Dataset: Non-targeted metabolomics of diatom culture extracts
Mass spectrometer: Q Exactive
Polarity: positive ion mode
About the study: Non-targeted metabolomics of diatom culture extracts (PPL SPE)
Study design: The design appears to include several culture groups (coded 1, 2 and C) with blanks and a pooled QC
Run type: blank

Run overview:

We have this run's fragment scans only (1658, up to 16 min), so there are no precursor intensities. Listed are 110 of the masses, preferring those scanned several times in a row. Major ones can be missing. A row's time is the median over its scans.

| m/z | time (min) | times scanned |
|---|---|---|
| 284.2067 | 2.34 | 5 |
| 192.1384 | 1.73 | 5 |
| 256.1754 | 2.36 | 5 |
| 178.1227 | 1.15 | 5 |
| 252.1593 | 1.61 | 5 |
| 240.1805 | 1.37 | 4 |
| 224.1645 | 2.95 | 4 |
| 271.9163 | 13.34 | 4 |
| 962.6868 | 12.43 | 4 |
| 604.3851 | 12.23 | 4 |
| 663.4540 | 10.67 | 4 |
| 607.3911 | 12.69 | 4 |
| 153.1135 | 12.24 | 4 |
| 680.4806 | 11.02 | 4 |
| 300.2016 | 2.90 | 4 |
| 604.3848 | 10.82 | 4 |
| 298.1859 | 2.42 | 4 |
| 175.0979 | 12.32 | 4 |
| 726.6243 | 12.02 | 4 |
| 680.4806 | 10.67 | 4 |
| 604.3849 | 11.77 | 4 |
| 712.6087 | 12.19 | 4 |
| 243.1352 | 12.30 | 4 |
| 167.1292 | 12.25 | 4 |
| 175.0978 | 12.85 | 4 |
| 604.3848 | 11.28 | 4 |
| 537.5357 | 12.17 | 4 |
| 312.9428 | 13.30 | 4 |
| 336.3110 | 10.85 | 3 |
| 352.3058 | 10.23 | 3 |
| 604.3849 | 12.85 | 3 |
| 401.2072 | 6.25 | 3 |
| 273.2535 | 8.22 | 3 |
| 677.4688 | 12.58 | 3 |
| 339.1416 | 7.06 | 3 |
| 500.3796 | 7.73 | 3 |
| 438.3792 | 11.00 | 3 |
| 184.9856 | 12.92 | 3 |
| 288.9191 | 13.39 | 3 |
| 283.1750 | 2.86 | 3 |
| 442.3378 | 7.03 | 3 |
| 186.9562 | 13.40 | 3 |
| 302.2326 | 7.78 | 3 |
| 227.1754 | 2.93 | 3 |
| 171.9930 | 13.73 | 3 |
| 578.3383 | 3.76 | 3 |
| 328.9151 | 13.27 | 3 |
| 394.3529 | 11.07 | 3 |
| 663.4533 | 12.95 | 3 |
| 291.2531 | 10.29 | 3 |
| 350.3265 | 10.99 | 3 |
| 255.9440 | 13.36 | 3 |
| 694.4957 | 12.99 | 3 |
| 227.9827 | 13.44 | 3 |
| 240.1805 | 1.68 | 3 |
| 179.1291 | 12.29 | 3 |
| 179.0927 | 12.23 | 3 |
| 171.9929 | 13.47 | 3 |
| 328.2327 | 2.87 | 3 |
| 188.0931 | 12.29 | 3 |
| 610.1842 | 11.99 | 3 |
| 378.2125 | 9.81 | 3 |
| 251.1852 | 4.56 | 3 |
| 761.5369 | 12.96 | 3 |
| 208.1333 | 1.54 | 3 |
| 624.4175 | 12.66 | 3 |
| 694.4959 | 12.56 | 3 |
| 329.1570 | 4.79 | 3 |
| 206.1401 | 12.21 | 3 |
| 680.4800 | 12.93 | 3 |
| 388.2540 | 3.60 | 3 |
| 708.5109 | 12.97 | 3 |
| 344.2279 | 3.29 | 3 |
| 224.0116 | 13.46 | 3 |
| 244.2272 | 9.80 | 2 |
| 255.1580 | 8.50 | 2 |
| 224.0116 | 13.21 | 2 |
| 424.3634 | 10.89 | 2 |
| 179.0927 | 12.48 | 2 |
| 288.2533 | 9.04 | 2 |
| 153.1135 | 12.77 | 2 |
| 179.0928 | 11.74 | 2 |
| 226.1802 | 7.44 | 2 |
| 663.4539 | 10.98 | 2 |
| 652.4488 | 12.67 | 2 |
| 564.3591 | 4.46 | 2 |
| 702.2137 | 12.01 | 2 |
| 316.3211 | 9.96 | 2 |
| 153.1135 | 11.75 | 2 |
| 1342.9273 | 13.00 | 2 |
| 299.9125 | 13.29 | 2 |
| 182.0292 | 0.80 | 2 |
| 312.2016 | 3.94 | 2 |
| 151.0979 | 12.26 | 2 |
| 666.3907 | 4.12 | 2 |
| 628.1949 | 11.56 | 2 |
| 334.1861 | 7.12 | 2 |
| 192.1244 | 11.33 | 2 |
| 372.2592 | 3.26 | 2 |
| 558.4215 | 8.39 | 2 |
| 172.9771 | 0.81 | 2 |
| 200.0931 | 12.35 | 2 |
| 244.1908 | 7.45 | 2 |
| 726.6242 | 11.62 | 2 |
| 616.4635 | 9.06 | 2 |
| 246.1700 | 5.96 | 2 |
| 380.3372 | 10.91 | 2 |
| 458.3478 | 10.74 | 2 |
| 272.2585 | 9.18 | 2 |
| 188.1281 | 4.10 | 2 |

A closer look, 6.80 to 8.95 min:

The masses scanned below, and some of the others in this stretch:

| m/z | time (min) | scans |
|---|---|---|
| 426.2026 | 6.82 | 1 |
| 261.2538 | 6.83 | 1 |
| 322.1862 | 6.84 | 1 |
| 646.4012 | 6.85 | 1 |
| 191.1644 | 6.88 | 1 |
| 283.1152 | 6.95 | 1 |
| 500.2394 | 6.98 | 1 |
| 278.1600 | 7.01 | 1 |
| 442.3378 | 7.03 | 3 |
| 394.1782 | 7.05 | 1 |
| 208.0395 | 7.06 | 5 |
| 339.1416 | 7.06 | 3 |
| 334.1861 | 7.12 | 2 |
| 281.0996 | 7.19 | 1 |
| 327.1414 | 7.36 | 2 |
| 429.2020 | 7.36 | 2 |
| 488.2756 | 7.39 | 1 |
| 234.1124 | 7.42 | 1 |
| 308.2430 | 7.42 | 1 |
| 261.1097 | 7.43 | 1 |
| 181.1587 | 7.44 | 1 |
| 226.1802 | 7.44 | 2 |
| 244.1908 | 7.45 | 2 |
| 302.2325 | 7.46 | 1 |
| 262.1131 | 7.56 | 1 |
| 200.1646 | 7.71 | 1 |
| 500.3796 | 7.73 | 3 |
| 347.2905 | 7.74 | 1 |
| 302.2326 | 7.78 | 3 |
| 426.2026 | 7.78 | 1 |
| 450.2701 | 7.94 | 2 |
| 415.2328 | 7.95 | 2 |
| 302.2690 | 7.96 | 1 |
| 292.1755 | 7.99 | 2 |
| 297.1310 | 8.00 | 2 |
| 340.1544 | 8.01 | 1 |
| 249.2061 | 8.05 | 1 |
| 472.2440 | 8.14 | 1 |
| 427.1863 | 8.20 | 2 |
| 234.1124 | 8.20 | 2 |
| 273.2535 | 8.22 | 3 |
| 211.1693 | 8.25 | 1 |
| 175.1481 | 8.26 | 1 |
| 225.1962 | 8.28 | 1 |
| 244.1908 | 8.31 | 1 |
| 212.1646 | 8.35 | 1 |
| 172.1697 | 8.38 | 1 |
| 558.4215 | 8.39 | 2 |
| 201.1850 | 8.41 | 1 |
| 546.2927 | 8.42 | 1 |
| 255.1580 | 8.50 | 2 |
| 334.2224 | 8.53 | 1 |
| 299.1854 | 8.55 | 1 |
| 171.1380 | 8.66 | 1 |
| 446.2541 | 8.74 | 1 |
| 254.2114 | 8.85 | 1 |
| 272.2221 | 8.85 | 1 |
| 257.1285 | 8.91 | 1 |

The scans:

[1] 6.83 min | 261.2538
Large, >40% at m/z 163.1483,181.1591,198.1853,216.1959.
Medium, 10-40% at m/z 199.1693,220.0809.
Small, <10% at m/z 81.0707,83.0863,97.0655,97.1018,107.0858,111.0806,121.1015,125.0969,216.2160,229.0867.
Ion formula probably C14H33N2O2+.
Fragment ions:
81.0707 C6H9+
83.0863 C6H11+
97.0655 C6H9O+
97.1018 C7H13+
107.0858 C8H11+
111.0806 C7H11O+
121.1015 C9H13+
125.0969 C8H13O+
198.1853 C12H24NO+
216.1959 C12H26NO2+ (loss of C2H7N)

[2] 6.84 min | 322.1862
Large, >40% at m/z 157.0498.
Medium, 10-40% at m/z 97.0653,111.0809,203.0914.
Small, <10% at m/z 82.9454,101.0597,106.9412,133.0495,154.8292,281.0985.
Likely formula C14H24O7 ([M+NH4]+, ion C14H28NO7+).
Fragment ions:
97.0653 C6H9O+
101.0597 C5H9O2+
111.0809 C7H11O+
133.0495 C5H9O4+
157.0498 C7H9O4+
203.0914 C9H15O5+

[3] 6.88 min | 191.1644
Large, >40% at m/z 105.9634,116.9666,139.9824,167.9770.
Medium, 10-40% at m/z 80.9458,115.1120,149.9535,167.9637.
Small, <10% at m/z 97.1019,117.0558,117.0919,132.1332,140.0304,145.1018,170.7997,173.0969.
Ion formula probably C10H23O3+. The call may need more than this one scan. Some main peaks are unassigned, so the spectrum may be mixed.

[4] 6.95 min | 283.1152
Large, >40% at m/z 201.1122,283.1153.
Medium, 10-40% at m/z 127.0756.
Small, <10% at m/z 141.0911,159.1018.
Ion formula probably C12H20NaO6+.
Fragment ions:
127.0756 C7H11O2+
141.0911 C8H13O2+
159.1018 C8H15O3+
201.1122 C10H17O4+ (loss of C2H3NaO2)
283.1153 C12H20NaO6+ precursor
Structure candidates for C12H20O6 [M+Na]+, most likely first:
COC1(C)CC(OC(C)=O)OC(C)C1OC(C)=O (10%)
2,2-bis(acetyloxymethyl)butyl acetate, CCC(COC(C)=O)(COC(C)=O)COC(C)=O (7%)
not listed (83%)

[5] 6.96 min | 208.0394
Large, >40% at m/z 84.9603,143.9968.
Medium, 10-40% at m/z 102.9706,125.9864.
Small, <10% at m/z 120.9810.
Probably not a sample metabolite as such: calcium adduct ion, CaC7H10N3O2+.

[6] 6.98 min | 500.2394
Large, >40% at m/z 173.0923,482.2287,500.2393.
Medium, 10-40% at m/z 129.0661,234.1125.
Ion formula probably C26H34N3O7+. Class: Benzene and substituted derivatives.
Fragment ions:
129.0661 C5H9N2O2+
173.0923 C7H13N2O3+
234.1125 C13H16NO3+
500.2393 C26H34N3O7+ precursor

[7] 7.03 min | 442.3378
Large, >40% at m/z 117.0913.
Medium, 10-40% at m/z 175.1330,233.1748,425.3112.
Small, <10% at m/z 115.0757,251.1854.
Likely PPG (7), CC(O)COC(C)COC(C)COC(C)COC(C)COC(C)COC(C)CO (C21H44O8, [M+NH4]+).
Fragment ions:
115.0757 C6H11O2+
117.0913 C6H13O2+
175.1330 C9H19O3+
233.1748 C12H25O4+
251.1854 C12H27O5+
425.3112 C21H45O8+ (loss of NH3)
Structure candidates for C21H44O8 [M+NH4]+, most likely first:
PPG (7), CC(O)COC(C)COC(C)COC(C)COC(C)COC(C)COC(C)CO (76%)
CC(O)COCC(C)OCC(C)OCC(C)OCC(C)OCC(C)OCC(C)O (4%)
not listed (20%)

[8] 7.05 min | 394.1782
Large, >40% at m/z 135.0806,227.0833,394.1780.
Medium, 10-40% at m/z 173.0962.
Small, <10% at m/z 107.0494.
Likely Bisphenol A (3-chloro-2-hydroxypropyl) glycidyl ether, CC(C)(c1ccc(OCC(O)CCl)cc1)c1ccc(OCC2CO2)cc1 (C21H25ClO4, [M+NH4]+).
Fragment ions:
107.0494 C7H7O+
135.0806 C9H11O+
173.0962 C12H13O+
227.0833 C12H16ClO2+ from *C(C)(C)c1ccc(OCC(O)CCl)cc1
394.1780 C21H29ClNO4+ precursor
Structure candidates for C21H25ClO4 [M+NH4]+, most likely first:
Bisphenol A (3-chloro-2-hydroxypropyl) glycidyl ether, CC(C)(c1ccc(OCC(O)CCl)cc1)c1ccc(OCC2CO2)cc1 (79%)
CC(C)(c1ccc(OCC(Cl)CO)cc1)c1ccc(OCC2CO2)cc1 (3%)
not listed (18%)

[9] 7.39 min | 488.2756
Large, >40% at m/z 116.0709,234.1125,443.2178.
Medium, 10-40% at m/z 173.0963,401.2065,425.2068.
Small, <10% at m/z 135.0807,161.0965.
Likely formula C26H37N3O6 ([M+H]+, ion C26H38N3O6+). Class: Benzene and substituted derivatives.
Fragment ions:
116.0709 C5H10NO2+
135.0807 C9H11O+
161.0965 C11H13O+
173.0963 C12H13O+
234.1125 C13H16NO3+
Structure candidates for C26H37N3O6 [M+H]+, most likely first:
CC(=O)NCC(O)COc1ccc(C(C)(C)c2ccc(OCC(O)CNC(=O)N(C)C)cc2)cc1 (in silico) (16%)
not listed (84%)

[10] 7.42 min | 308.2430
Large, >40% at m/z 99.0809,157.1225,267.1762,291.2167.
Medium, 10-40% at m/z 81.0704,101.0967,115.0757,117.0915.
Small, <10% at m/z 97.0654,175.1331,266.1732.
Likely formula C15H30O5 ([M+NH4]+, ion C15H34NO5+).
Fragment ions:
81.0704 C6H9+
97.0654 C6H9O+
99.0809 C6H11O+
101.0967 C6H13O+
115.0757 C6H11O2+
117.0915 C6H13O2+
157.1225 C9H17O2+
175.1331 C9H19O3+
291.2167 C15H31O5+ (loss of NH3)

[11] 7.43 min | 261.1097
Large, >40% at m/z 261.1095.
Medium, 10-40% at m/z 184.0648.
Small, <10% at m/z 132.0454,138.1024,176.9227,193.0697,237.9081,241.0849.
The ion is C13H18NaO4+. Another ion of the same compound would help confirm this.

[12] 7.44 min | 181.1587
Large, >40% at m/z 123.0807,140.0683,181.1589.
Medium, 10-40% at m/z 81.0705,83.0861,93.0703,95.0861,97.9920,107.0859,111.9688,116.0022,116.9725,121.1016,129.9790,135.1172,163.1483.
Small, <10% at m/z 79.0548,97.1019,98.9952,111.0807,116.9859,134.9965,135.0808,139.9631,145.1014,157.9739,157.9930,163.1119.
The ion is C12H21O+.
Fragment ions:
79.0548 C6H7+
81.0705 C6H9+
83.0861 C6H11+ (loss of C6H10O)
93.0703 C7H9+ (loss of C5H12O)
95.0861 C7H11+ (loss of C5H10O)
97.1019 C7H13+ (loss of C5H8O)
107.0859 C8H11+ (loss of C4H10O)
111.0807 C7H11O+ (loss of C5H10)
121.1016 C9H13+ (loss of C3H8O)
123.0807 C8H11O+ (loss of C4H10)
135.1172 C10H15+ (loss of C2H6O)
163.1483 C12H19+ (loss of H2O)
181.1589 C12H21O+ precursor

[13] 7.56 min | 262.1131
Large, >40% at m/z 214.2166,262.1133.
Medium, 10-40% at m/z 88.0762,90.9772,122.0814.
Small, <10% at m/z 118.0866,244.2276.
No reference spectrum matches. No confident formula. By mass alone: 122.0814 C4H12NO3+, 88.0762 C4H10NO+.

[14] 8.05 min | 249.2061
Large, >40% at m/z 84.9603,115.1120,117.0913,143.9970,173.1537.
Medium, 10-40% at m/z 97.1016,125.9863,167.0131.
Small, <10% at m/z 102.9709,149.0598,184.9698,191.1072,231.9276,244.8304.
Likely formula C13H28O4 ([M+H]+, ion C13H29O4+). A better scan would help confirm this.
Fragment ions:
97.1016 C7H13+
115.1120 C7H15O+
117.0913 C6H13O2+
173.1537 C10H21O2+ (loss of C3H8O2)

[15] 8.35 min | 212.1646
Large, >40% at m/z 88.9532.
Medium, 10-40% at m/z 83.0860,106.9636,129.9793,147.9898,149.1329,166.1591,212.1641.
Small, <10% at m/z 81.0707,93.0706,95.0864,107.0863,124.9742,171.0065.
The ion is C12H22NO2+. Another ion of the same compound would help confirm this. Some main peaks are unassigned, so the spectrum may be mixed.

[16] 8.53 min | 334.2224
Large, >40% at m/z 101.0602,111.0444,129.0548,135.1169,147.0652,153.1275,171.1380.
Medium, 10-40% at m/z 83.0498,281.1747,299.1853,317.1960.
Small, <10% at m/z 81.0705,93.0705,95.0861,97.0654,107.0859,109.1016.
Likely formula C16H28O6 ([M+NH4]+, ion C16H32NO6+).
Fragment ions:
81.0705 C6H9+
83.0498 C5H7O+
93.0705 C7H9+
95.0861 C7H11+
97.0654 C6H9O+
101.0602 C5H9O2+
107.0859 C8H11+
109.1016 C8H13+
111.0444 C6H7O2+
129.0548 C6H9O3+
135.1169 C10H15+
147.0652 C6H11O4+
153.1275 C10H17O+
171.1380 C10H19O2+
281.1747 C16H25O4+ (loss of 2 H2O + NH3)
317.1960 C16H29O6+ (loss of NH3)
Structure candidates for C16H28O6 [M+NH4]+, most likely first:
O=C(O)CCCCCCCCCOC(=O)CCCCC(=O)O (in silico) (17%)
not listed (83%)

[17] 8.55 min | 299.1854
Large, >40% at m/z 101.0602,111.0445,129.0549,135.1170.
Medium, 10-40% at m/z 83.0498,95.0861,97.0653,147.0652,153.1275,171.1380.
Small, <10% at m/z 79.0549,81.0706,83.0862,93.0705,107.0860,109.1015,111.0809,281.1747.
Comes out with scan 16, and together they fit one molecule, C16H28O6, as [M+NH4]+ there and [M+H-H2O]+ here. The ion is then C16H27O5+.
Fragment ions:
79.0549 C6H7+
81.0706 C6H9+
83.0498 C5H7O+
83.0862 C6H11+
93.0705 C7H9+
95.0861 C7H11+
97.0653 C6H9O+
101.0602 C5H9O2+
107.0860 C8H11+
109.1015 C8H13+
111.0445 C6H7O2+
111.0809 C7H11O+
129.0549 C6H9O3+
135.1170 C10H15+
147.0652 C6H11O4+
153.1275 C10H17O+
171.1380 C10H19O2+

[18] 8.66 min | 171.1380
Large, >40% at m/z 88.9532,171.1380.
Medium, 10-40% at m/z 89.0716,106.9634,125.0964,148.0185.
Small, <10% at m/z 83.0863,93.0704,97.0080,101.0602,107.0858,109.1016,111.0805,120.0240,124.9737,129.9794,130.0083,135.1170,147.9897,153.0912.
Likely formula C10H18O2 ([M+H]+, ion C10H19O2+).

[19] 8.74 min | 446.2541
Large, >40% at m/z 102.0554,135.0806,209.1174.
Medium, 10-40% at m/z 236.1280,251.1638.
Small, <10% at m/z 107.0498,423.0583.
Likely formula C25H35NO6 ([M+H]+, ion C25H36NO6+).
Fragment ions:
102.0554 C4H8NO2+
107.0498 C7H7O+
135.0806 C9H11O+
209.1174 C12H17O3+
236.1280 C13H18NO3+

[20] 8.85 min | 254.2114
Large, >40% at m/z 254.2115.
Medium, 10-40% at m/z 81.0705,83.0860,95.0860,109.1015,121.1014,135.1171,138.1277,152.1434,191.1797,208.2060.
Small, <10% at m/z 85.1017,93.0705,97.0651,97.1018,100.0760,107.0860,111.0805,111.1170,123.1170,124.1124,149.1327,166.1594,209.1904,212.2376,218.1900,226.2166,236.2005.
The ion is C15H28NO2+.
Fragment ions:
81.0705 C6H9+
83.0860 C6H11+
85.1017 C6H13+
93.0705 C7H9+
95.0860 C7H11+
97.0651 C6H9O+
97.1018 C7H13+
100.0760 C5H10NO+
107.0860 C8H11+
109.1015 C8H13+
111.0805 C7H11O+
111.1170 C8H15+
121.1014 C9H13+
123.1170 C9H15+
124.1124 C8H14N+
135.1171 C10H15+
138.1277 C9H16N+
149.1327 C11H17+
152.1434 C10H18N+
166.1594 C11H20N+ (loss of C4H8O2)
191.1797 C14H23+ (loss of CH5NO2)
208.2060 C14H26N+ (loss of CH2O2)
209.1904 C14H25O+ (loss of CH3NO)
226.2166 C14H28NO+ (loss of CO)
254.2115 C15H28NO2+ precursor

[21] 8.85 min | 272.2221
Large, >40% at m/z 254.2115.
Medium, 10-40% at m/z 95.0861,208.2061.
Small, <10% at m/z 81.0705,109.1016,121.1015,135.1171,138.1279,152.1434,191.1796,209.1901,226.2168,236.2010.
Likely formula C15H29NO3 ([M+H]+, ion C15H30NO3+).
Fragment ions:
81.0705 C6H9+
95.0861 C7H11+
109.1016 C8H13+
121.1015 C9H13+
135.1171 C10H15+
138.1279 C9H16N+
152.1434 C10H18N+
191.1796 C14H23+
208.2061 C14H26N+ (loss of CH2O2 + H2O)
209.1901 C14H25O+ (loss of CH5NO2)
226.2168 C14H28NO+ (loss of CH2O2)
236.2010 C15H26NO+ (loss of 2 H2O)
254.2115 C15H28NO2+ (loss of H2O)
Structure candidates for C15H29NO3 [M+H]+, most likely first:
15-amino-15-oxopentadecanoic acid, NC(=O)CCCCCCCCCCCCCC(=O)O (in silico) (16%)
not listed (84%)

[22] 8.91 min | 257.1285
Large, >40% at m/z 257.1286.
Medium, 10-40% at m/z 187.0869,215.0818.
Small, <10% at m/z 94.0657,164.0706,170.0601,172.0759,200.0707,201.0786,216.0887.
C15H16N2O2, seen as [M+H]+. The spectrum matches IPPD-Q, CC(C)NC1=CC(=O)C(Nc2ccccc2)=CC1=O (MSI level 2).
Fragment ions:
94.0657 C6H8N+ from *Nc1ccccc1
164.0706 C9H10NO2+ from *C1=CC(=O)C(NC(C)C)=CC1=O
170.0601 C11H8NO+ (loss of C4H9NO)
172.0759 C11H10NO+ (loss of C4H7NO)
187.0869 C11H11N2O+ (loss of C4H6O)
200.0707 C12H10NO2+ from *C1=CC(=O)C(Nc2ccccc2)=CC1=O
215.0818 C12H11N2O2+ (loss of C3H6)
257.1286 C15H17N2O2+ precursor

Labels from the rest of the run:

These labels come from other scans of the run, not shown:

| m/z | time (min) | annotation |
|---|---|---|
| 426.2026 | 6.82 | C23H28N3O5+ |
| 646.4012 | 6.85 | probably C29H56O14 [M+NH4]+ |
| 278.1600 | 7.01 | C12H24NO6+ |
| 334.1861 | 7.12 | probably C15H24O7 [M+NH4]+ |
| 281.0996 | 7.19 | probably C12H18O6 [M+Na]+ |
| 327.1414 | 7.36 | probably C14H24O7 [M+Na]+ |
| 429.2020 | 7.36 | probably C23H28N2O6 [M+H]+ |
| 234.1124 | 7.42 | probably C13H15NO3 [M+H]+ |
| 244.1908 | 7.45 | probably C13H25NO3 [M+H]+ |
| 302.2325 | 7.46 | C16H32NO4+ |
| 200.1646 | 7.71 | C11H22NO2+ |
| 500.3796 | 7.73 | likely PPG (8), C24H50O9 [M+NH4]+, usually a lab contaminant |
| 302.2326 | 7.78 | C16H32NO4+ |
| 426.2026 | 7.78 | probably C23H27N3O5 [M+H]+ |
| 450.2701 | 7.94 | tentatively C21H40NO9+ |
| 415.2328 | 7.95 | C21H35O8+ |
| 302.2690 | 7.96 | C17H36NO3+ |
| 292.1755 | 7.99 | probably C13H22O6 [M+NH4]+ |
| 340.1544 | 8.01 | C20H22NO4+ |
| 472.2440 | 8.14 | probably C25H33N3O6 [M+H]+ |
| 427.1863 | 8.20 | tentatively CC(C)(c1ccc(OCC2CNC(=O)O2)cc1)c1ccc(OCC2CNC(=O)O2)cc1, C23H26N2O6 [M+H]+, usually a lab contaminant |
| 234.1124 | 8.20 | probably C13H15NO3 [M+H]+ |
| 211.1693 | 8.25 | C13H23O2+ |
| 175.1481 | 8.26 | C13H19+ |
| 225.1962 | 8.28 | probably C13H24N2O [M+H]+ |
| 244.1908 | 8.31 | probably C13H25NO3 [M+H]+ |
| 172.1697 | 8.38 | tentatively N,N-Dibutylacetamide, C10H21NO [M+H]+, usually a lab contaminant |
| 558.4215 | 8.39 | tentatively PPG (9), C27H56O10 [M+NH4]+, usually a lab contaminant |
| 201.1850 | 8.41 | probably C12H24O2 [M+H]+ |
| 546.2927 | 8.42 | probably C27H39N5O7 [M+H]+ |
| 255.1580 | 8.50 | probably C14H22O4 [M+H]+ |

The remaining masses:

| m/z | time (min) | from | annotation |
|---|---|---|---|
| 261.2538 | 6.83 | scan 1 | tentatively C14H33N2O2+ |
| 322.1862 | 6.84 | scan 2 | probably C14H24O7 [M+NH4]+ |
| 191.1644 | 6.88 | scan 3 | tentatively C10H23O3+ (the spectrum may be mixed) |
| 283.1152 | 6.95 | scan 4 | tentatively C12H20NaO6+ |
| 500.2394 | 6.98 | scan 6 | tentatively C26H34N3O7+ |
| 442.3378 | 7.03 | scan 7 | likely PPG (7), C21H44O8 [M+NH4]+, usually a lab contaminant |
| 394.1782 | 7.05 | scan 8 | likely Bisphenol A (3-chloro-2-hydroxypropyl) glycidyl ether, C21H25ClO4 [M+NH4]+, usually a lab contaminant |
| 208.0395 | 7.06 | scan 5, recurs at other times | probably a calcium adduct ion (perhaps background, or a peak's tail) |
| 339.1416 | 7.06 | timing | probably [M+Na]+ of the molecule that gives 334.1861 (C15H24O7) |
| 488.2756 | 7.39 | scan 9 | probably C26H37N3O6 [M+H]+ |
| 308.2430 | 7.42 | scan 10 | probably C15H30O5 [M+NH4]+ |
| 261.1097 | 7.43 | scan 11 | probably C13H18NaO4+ |
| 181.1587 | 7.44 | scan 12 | C12H21O+ |
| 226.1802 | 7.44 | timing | probably [M+H-H2O]+ of the molecule that gives 244.1908 (C13H25NO3) |
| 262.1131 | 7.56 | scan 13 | unlabelled |
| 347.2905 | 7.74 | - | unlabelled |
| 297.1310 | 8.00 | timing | probably [M+Na]+ of the molecule that gives 292.1755 (C13H22O6) |
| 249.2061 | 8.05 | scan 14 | probably C13H28O4 [M+H]+ |
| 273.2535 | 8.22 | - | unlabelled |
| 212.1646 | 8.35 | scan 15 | probably C12H22NO2+ (the spectrum may be mixed) |
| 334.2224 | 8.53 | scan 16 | probably C16H28O6 [M+NH4]+ |
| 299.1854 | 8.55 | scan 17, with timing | probably [M+H-H2O]+ of the molecule that gives 334.2224 (C16H28O6) |
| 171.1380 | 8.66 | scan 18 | probably C10H18O2 [M+H]+ |
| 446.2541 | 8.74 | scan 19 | probably C25H35NO6 [M+H]+ |
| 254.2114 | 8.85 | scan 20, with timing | probably [M+H-H2O]+ of the molecule that gives 272.2221 (C15H29NO3) |
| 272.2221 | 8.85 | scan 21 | probably C15H29NO3 [M+H]+ |
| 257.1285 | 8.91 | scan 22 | putatively IPPD-Q, C15H16N2O2 [M+H]+, usually a lab contaminant |

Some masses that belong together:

- At 7.12 min, 2 masses probably come from one molecule, C15H24O7: 334.1861 [M+NH4]+ and 339.1416 [M+Na]+.
- At 7.45 min, 2 masses probably come from one molecule, C13H25NO3: 244.1908 [M+H]+ and 226.1802 [M+H-H2O]+.
- At 7.99 min, 2 masses probably come from one molecule, C13H22O6: 292.1755 [M+NH4]+ and 297.1310 [M+Na]+.
- At 8.53 min, 2 masses probably come from one molecule, C16H28O6: 334.2224 [M+NH4]+ and 299.1854 [M+H-H2O]+.
- At 8.85 min, 2 masses probably come from one molecule, C15H29NO3: 272.2221 [M+H]+ and 254.2114 [M+H-H2O]+.